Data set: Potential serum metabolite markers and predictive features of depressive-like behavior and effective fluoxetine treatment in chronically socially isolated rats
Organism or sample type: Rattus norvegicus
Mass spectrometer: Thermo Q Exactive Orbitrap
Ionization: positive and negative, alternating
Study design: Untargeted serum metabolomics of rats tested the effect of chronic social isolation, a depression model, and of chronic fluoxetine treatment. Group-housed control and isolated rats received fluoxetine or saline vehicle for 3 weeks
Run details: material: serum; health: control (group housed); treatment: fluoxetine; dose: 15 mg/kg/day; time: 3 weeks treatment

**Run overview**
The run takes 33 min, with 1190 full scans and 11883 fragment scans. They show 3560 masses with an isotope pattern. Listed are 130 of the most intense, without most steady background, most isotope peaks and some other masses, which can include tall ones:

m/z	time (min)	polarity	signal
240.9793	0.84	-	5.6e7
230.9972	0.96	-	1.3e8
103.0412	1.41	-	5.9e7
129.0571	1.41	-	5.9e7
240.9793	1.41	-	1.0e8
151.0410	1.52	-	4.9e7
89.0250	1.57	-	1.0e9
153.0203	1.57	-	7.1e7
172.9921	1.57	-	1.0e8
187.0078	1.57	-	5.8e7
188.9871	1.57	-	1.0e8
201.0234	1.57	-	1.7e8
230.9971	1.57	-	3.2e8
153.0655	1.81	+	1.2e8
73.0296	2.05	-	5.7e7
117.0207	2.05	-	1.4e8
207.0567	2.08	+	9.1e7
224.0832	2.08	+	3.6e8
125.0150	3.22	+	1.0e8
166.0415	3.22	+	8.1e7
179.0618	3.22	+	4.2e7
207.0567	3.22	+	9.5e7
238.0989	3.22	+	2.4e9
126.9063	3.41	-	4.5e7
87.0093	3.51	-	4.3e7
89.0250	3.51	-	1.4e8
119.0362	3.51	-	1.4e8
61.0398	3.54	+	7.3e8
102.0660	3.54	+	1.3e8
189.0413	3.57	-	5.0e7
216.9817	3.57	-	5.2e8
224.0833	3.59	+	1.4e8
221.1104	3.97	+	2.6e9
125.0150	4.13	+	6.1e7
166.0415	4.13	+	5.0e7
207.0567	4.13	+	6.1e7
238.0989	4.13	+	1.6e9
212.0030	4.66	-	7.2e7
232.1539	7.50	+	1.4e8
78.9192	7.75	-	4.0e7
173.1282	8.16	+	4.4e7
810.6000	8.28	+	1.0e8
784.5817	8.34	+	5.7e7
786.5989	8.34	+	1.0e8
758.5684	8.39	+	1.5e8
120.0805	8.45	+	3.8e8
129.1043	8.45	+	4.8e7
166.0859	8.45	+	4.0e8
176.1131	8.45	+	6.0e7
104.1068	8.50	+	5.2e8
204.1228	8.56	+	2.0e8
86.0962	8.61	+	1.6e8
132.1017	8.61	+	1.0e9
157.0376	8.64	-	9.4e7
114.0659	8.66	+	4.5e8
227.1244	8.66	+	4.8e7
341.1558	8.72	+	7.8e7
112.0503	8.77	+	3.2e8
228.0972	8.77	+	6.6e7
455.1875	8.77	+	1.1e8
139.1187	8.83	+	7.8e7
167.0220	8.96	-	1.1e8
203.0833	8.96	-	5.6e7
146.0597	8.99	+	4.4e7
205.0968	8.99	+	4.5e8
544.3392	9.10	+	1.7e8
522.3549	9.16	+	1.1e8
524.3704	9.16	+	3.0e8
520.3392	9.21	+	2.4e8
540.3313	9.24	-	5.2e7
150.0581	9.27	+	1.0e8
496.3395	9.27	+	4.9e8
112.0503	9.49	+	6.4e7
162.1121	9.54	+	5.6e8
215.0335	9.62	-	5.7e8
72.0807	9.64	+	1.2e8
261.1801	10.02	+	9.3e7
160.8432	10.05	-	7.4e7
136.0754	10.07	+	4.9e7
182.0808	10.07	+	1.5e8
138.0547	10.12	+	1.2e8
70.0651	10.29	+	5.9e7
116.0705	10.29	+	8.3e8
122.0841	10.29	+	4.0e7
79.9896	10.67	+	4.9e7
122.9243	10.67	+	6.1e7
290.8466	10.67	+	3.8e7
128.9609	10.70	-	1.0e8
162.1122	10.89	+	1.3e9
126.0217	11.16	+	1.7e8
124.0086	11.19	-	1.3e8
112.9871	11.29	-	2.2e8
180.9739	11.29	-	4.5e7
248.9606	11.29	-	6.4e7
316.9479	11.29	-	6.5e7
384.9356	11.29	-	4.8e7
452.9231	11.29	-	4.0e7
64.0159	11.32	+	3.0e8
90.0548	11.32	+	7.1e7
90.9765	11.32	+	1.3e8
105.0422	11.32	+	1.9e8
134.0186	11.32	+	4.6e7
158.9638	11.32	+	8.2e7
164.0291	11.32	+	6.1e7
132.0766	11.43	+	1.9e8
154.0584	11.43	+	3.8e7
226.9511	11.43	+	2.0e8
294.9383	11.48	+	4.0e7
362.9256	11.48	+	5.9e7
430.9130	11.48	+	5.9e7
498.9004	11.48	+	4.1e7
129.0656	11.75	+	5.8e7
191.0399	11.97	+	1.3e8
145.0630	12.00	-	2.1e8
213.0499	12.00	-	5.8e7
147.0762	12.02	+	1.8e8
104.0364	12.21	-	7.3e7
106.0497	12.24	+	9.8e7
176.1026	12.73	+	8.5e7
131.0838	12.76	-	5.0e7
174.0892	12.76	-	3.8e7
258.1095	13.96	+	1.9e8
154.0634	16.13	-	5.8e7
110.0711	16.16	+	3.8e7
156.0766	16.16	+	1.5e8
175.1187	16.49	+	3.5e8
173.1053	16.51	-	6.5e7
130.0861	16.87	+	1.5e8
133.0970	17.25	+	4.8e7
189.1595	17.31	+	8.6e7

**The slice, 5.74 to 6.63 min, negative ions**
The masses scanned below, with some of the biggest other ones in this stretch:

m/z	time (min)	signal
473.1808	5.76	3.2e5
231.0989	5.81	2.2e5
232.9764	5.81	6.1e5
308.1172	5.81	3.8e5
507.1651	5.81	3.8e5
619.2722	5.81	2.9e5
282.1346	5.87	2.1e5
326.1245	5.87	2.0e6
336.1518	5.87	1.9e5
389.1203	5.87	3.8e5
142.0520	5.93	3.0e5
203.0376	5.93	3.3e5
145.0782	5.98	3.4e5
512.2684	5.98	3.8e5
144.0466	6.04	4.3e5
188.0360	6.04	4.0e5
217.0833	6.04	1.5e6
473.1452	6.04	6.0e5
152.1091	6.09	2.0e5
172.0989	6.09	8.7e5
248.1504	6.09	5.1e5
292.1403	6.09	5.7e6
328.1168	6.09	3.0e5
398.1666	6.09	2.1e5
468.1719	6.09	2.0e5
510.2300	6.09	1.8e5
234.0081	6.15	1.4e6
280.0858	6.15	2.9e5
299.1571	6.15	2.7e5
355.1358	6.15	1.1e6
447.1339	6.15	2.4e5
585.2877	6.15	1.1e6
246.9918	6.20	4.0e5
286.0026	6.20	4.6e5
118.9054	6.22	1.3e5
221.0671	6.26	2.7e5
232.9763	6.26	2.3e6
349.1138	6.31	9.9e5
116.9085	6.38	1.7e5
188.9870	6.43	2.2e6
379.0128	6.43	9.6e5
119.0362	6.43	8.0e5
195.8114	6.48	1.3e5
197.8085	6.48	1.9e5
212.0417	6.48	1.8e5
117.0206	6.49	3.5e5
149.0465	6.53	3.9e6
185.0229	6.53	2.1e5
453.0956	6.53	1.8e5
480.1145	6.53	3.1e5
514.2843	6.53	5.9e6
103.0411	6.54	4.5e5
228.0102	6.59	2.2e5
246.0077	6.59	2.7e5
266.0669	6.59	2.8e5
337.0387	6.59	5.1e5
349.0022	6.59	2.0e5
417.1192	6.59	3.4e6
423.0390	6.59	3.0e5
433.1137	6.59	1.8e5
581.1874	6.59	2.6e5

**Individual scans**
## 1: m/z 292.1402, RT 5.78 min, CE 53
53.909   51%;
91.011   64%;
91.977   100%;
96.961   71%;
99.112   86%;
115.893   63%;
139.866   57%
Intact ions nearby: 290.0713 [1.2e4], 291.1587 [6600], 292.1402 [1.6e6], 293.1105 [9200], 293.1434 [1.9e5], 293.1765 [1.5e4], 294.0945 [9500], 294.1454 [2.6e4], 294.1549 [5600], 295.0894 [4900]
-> Best ion formula, uncertain: C12H22NO7-. A better scan would help confirm this. Some main peaks are unassigned, so the spectrum may be mixed.

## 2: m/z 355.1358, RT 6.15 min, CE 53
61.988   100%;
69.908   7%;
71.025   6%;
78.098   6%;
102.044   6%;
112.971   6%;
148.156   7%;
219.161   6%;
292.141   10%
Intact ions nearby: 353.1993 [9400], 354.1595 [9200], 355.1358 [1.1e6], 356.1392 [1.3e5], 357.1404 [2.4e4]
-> This mass peaks at the same time as that of scan 1, and the two masses fit one molecule, C12H23NO7, as [M-H]- there and [M+NO3]- here. From this scan alone: Ranked ion formulas (unconfirmed): C12H23N2O10- 0.25.

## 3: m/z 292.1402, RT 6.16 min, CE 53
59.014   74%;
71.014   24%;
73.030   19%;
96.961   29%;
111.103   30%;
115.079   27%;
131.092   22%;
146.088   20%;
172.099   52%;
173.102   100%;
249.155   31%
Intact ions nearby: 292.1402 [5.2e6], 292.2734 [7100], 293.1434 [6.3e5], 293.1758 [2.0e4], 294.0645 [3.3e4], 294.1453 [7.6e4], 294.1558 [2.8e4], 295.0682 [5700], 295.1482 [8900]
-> No confident match or formula.

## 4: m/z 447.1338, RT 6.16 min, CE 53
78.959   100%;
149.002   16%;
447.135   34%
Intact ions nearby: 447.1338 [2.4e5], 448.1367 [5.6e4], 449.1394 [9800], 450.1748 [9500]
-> Best ion formula, uncertain: C19H29O8P2-. Estimated probability 0.57.
Ranked candidates for C19H30O8P2 [M-H]-: CC(C)(C)c1ccc(OP2(=O)OCC3(COP(=O)(O)OC3)CO2)c(C(C)(C)C)c1, p=0.47; other, p=0.53
Assigned peaks: 78.959: O3P-; 149.002: C4H6O4P-; 447.135: C19H29O8P2- (precursor)

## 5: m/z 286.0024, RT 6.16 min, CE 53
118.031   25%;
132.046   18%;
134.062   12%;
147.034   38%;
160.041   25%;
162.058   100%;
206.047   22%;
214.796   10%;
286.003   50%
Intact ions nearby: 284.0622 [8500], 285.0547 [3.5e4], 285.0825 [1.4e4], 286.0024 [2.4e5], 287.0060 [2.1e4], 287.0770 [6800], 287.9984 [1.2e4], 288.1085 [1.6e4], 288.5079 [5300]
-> The ion is C10H8NO7S-.

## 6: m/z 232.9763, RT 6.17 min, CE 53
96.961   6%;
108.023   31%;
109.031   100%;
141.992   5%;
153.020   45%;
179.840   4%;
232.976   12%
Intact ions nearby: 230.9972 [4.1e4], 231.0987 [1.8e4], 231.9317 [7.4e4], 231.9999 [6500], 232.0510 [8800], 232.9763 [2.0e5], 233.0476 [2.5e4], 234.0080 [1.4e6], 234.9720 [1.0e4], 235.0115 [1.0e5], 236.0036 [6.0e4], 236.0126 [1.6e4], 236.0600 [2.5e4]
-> The ion is C7H5O7S-.

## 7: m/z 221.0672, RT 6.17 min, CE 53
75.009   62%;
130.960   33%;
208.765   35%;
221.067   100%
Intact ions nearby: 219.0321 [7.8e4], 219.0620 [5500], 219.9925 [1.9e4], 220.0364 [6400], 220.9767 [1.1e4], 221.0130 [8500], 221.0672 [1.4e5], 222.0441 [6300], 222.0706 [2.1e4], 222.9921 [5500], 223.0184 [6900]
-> Best ion formula, uncertain: C8H13O7-. A better scan would help confirm this.

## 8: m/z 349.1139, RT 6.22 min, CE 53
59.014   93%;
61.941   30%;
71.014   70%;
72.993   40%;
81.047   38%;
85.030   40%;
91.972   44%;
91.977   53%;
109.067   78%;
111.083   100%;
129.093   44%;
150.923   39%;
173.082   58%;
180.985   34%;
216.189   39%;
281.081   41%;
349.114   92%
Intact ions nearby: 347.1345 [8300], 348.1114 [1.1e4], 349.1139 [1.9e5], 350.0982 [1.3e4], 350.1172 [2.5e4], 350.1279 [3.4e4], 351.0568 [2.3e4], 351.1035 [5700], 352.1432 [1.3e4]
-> Best ion formula, uncertain: C14H21O10-. A better scan would help confirm this. Estimated probability 0.80.
Ranked candidates for C14H22O10 [M-H]-: CC(=O)OCC1OC=CC(OC2OC(CO)C(O)C(O)C2O)C1O, p=0.17; other, p=0.83
Assigned peaks: 59.014: C2H3O2-; 71.014: C3H3O2-; 72.993: C2HO3-; 85.030: C4H5O2-; 111.083: C7H11O-; 129.093: C7H13O2-; 173.082: C8H13O4-; 349.114: C14H21O10- (precursor)

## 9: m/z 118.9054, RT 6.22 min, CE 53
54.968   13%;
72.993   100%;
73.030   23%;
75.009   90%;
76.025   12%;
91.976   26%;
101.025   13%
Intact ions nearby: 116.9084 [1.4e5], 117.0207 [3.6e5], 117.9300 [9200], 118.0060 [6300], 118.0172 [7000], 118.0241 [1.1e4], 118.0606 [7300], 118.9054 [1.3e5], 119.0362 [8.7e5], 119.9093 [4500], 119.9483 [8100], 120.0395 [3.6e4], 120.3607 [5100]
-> No annotation. The spectrum may be mixed.

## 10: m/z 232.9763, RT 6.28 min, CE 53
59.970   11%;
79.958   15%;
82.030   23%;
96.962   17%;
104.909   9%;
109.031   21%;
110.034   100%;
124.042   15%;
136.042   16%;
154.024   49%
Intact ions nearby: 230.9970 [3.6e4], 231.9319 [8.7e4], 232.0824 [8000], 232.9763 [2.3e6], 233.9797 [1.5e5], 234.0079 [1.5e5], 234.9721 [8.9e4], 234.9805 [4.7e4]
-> The ion is C7H5O7S-. A better scan would help confirm this. Some main peaks are unassigned, so the spectrum may be mixed.

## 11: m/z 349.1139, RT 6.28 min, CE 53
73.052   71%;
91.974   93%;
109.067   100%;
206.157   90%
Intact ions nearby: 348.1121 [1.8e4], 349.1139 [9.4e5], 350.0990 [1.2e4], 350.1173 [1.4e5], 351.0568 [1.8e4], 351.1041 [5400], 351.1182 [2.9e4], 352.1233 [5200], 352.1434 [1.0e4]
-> Best ion formula, uncertain: C14H21O10-. A better scan would help confirm this. Some main peaks are unassigned, so the spectrum may be mixed.

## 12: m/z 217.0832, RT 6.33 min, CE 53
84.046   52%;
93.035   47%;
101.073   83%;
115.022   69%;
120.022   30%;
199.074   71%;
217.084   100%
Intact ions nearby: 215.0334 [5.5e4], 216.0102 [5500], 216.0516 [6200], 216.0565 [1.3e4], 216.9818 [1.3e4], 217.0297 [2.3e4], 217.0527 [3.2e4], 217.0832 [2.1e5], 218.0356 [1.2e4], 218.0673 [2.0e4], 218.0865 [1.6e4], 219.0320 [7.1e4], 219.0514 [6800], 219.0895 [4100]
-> Tentatively N-lactoylglutamine, CC(O)C(=O)NC(CCC(N)=O)C(=O)O (C8H14N2O5, [M-H]-). Estimated probability 0.58. Class: Carboxylic acids and derivatives. A better scan would help confirm this.
Ranked candidates for C8H14N2O5 [M-H]-: N-lactoylglutamine, CC(O)C(=O)NC(CCC(N)=O)C(=O)O, p=0.58; other, p=0.42
Assigned peaks: 84.046: C4H6NO-; 93.035: C6H5O-; 101.073: C4H9N2O-; 120.022: C7H4O2-•; 199.074: C8H11N2O4- loss of H2O; 217.084: C8H13N2O5- (precursor)

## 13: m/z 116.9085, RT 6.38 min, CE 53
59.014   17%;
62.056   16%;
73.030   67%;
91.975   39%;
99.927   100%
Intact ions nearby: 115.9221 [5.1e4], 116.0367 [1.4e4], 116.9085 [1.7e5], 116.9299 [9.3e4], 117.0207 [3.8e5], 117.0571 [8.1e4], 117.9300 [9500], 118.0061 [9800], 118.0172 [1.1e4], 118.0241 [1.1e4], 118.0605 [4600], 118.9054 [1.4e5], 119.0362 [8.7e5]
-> Likely inorganic or metal-containing ion. A better scan would help confirm this. Estimated probability 0.78. The spectrum may be mixed.

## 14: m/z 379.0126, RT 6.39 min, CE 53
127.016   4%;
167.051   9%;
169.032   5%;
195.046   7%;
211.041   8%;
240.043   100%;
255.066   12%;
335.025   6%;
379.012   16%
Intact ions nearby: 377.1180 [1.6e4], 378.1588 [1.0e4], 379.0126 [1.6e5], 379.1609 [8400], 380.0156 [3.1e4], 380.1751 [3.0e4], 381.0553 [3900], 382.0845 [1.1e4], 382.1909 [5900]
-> Likely formula C16H12O9S ([M-H]-, ion C16H11O9S-). Estimated probability 0.78.
Assigned peaks: 167.051: C12H7O-; 195.046: C13H7O2-; 211.041: C13H7O3-; 240.043: C14H8O4-•; 335.025: C15H11O7S- loss of CO2; 379.012: C16H11O9S- (precursor)

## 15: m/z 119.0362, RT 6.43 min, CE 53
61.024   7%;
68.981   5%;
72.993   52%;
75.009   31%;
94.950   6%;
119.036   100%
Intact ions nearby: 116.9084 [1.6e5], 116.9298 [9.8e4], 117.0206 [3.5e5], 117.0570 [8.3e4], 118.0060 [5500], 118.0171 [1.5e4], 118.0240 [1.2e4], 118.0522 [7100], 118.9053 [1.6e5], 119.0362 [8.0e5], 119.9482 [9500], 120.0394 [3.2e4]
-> Best ion formula, uncertain: C5H3N4-.

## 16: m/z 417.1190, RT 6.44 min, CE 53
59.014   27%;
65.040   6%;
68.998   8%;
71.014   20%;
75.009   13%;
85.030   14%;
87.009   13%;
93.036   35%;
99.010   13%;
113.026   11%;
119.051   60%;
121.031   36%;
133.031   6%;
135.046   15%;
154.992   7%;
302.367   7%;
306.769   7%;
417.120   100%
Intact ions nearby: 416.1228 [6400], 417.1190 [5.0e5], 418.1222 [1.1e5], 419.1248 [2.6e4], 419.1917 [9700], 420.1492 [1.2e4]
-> Best ion formula, uncertain: C21H21O9-. Estimated probability 0.57.
Ranked candidates for C21H22O9 [M-H]-: Equol 7-O-glucuronide, O=C(O)C1OC(Oc2ccc3c(c2)OCC(c2ccc(O)cc2)C3)C(O)C(O)C1O, p=0.24; other, p=0.76
Assigned peaks: 59.014: C2H3O2-; 65.040: C5H5-; 68.998: C3HO2-; 71.014: C3H3O2-; 75.009: C2H3O3-; 85.030: C4H5O2-; 87.009: C3H3O3-; 93.036: C6H5O-; 99.010: C4H3O3-; 113.026: C5H5O3-; 119.051: C8H7O-; 135.046: C8H7O2-; 417.120: C21H21O9- (precursor)

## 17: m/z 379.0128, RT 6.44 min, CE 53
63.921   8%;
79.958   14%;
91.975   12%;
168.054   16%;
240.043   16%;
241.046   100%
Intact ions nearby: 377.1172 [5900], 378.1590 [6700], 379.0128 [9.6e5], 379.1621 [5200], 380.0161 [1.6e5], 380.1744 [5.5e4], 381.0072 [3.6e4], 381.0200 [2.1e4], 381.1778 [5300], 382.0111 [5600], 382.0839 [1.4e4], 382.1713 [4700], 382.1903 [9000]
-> Best ion formula, uncertain: C16H11O9S-. A better scan would help confirm this. Some main peaks are unassigned, so the spectrum may be mixed.

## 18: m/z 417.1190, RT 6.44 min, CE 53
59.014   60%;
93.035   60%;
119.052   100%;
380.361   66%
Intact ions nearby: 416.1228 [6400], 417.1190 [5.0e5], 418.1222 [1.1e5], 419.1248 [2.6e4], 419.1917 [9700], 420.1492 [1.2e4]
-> The ion is C21H21O9-. A better scan would help confirm this.

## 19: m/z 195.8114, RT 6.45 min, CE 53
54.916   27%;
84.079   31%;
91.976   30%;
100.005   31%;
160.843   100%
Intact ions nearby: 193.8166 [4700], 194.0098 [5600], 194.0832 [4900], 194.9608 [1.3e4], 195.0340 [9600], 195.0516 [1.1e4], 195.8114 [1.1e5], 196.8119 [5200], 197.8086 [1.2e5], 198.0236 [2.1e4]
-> Likely inorganic or metal-containing ion. Estimated probability 0.65.

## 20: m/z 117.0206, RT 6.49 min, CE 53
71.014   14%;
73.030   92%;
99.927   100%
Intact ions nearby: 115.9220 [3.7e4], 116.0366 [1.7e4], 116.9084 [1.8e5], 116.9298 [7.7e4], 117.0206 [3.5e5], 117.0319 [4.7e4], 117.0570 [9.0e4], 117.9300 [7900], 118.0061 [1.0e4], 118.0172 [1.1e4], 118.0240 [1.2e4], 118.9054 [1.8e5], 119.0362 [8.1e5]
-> Likely inorganic or metal-containing ion. A better scan would help confirm this. Estimated probability 0.78. The spectrum may be mixed.

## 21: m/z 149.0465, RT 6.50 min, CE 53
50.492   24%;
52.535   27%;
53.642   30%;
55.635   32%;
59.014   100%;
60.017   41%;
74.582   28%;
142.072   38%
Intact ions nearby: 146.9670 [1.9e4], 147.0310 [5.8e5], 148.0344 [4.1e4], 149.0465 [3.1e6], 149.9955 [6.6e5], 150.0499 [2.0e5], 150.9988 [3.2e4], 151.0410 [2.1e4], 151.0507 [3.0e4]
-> Best ion formula, uncertain: C6H5N4O-. Some main peaks are unassigned, so the spectrum may be mixed.

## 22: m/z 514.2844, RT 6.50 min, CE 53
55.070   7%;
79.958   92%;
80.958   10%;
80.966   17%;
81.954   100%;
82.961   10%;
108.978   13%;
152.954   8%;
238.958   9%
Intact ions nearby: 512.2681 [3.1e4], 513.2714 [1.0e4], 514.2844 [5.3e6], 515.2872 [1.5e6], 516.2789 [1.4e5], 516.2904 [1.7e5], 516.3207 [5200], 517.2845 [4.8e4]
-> Best ion formula, uncertain: C26H44NO7S-. Estimated probability 0.85. Class: Steroids and steroid derivatives.
Assigned peaks: 80.966: HO3S-

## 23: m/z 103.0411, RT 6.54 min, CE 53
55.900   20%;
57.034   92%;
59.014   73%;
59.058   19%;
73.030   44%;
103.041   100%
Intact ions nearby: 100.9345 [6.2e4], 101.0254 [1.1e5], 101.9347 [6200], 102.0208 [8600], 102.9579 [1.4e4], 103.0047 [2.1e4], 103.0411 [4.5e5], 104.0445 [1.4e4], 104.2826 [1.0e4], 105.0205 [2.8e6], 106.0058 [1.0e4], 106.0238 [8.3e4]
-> Precursor loses CH2O to 73.030.

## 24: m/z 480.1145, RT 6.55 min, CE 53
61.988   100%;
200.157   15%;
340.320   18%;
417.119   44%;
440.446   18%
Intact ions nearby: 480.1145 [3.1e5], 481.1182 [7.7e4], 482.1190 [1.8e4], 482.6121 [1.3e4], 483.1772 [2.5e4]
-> Comes out with scan 16, and together they fit one molecule, C21H22O9, as [M-H]- there and [M+NO3]- here. Without that clue: Ranked ion formulas (unconfirmed): C21H22NO12- 0.81.

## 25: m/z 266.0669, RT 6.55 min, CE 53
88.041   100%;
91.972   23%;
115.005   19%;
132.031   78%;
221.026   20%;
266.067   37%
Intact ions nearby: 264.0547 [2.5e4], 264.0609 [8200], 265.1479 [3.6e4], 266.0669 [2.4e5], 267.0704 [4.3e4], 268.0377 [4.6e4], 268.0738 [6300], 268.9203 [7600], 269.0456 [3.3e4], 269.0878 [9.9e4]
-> Likely formula C12H13NO6 ([M-H]-, ion C12H12NO6-). Estimated probability 0.72. Class: Carboxylic acids and derivatives.
Ranked candidates for C12H13NO6 [M-H]-: 2-[[2-(4-hydroxyphenyl)acetyl]amino]butanedioic acid, O=C(O)CC(NC(=O)Cc1ccc(O)cc1)C(=O)O (in silico), p=0.07; 2-[(2-hydroxy-2-phenylacetyl)amino]butanedioic acid, O=C(O)CC(NC(=O)C(O)c1ccccc1)C(=O)O, p=0.06; other, p=0.87
Assigned peaks: 88.041: C3H6NO2-; 132.031: C4H6NO4-; 266.067: C12H12NO6- (precursor)

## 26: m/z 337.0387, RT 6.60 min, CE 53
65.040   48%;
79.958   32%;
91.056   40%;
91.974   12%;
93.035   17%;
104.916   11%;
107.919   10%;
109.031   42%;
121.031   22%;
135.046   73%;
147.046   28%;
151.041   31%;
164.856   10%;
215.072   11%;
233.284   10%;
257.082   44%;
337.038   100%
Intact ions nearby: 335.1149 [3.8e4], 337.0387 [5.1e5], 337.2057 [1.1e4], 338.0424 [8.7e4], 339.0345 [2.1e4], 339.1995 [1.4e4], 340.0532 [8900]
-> Likely formula C15H14O7S ([M-H]-, ion C15H13O7S-). Estimated probability 0.92.
Assigned peaks: 65.040: C5H5-; 91.056: C7H7-; 93.035: C6H5O-; 109.031: C6H5O2-; 135.046: C8H7O2-; 147.046: C9H7O2-; 151.041: C8H7O3-; 215.072: C13H11O3-; 257.082: C15H13O4- loss of SO3; 337.038: C15H13O7S- (precursor)

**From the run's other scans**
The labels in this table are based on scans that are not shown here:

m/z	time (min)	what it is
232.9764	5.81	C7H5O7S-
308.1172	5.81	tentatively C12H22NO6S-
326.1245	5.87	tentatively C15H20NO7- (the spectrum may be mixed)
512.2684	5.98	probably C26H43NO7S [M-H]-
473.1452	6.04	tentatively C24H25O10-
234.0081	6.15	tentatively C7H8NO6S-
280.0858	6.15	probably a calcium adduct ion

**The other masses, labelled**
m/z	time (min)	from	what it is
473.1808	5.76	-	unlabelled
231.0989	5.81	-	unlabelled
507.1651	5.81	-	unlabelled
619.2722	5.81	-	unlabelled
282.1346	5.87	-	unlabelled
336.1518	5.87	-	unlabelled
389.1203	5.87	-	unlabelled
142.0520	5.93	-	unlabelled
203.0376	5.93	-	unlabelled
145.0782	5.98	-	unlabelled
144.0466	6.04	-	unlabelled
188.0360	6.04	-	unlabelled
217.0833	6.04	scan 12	tentatively N-lactoylglutamine, C8H14N2O5 [M-H]-
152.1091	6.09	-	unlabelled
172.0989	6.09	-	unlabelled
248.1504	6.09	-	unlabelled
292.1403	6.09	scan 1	tentatively C12H22NO7- (the spectrum may be mixed), which with 328.1168, 355.1358 and 585.2877 fits [M-H]- of C12H23NO7
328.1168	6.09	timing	probably [M+Cl]- of the molecule that gives 292.1403 (tentatively C12H23NO7)
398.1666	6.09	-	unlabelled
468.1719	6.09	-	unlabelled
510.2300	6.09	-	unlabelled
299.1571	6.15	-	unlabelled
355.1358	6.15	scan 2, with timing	probably [M+NO3]- of the molecule that gives 292.1403 (tentatively C12H23NO7)
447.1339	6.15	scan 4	tentatively C19H29O8P2-
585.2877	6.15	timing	probably [2M-H]- of the molecule that gives 292.1403 (tentatively C12H23NO7)
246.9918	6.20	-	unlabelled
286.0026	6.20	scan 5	probably C10H8NO7S-
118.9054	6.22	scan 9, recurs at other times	unlabelled (perhaps background, or a peak's tail)
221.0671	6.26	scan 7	tentatively C8H13O7-
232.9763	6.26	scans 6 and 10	probably C7H5O7S-
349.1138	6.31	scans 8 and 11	tentatively C14H21O10-
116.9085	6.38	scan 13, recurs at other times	probably an inorganic or metal-containing ion (perhaps background, or a peak's tail)
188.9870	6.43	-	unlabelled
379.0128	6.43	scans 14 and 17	probably C16H12O9S [M-H]-
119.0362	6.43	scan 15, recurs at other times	tentatively C5H3N4- (perhaps background, or a peak's tail)
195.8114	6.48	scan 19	probably an inorganic or metal-containing ion
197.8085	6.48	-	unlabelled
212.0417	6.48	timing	probably [M+NO3]- of the molecule that gives 149.0465 (tentatively C6H6N4O)
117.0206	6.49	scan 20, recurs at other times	probably an inorganic or metal-containing ion (perhaps background, or a peak's tail)
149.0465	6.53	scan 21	tentatively C6H5N4O- (the spectrum may be mixed), which with 185.0229 and 212.0417 fits [M-H]- of C6H6N4O
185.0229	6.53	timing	probably [M+Cl]- of the molecule that gives 149.0465 (tentatively C6H6N4O)
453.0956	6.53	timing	probably [M+Cl]- of the molecule that gives 417.1192 (tentatively C21H22O9)
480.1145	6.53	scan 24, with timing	probably [M+NO3]- of the molecule that gives 417.1192 (tentatively C21H22O9)
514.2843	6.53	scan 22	tentatively C26H44NO7S-
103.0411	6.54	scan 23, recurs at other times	unlabelled (perhaps background, or a peak's tail)
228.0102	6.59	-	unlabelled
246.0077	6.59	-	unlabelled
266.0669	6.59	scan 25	probably C12H13NO6 [M-H]-
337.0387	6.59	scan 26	probably C15H14O7S [M-H]-
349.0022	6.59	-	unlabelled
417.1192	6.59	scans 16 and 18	tentatively C21H21O9-, which with 453.0956 and 480.1145 fits [M-H]- of C21H22O9
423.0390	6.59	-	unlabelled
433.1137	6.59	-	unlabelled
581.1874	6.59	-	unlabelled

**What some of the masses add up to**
- At 6.09 min, 4 masses probably come from one molecule, C12H23NO7: 292.1403 [M-H]-, 328.1168 [M+Cl]-, 355.1358 [M+NO3]- and 585.2877 [2M-H]-.
- At 6.53 min, 3 masses probably come from one molecule, C6H6N4O: 149.0465 [M-H]-, 185.0229 [M+Cl]- and 212.0417 [M+NO3]-.
- At 6.59 min, 3 masses probably come from one molecule, C21H22O9: 417.1192 [M-H]-, 453.0956 [M+Cl]- and 480.1145 [M+NO3]-.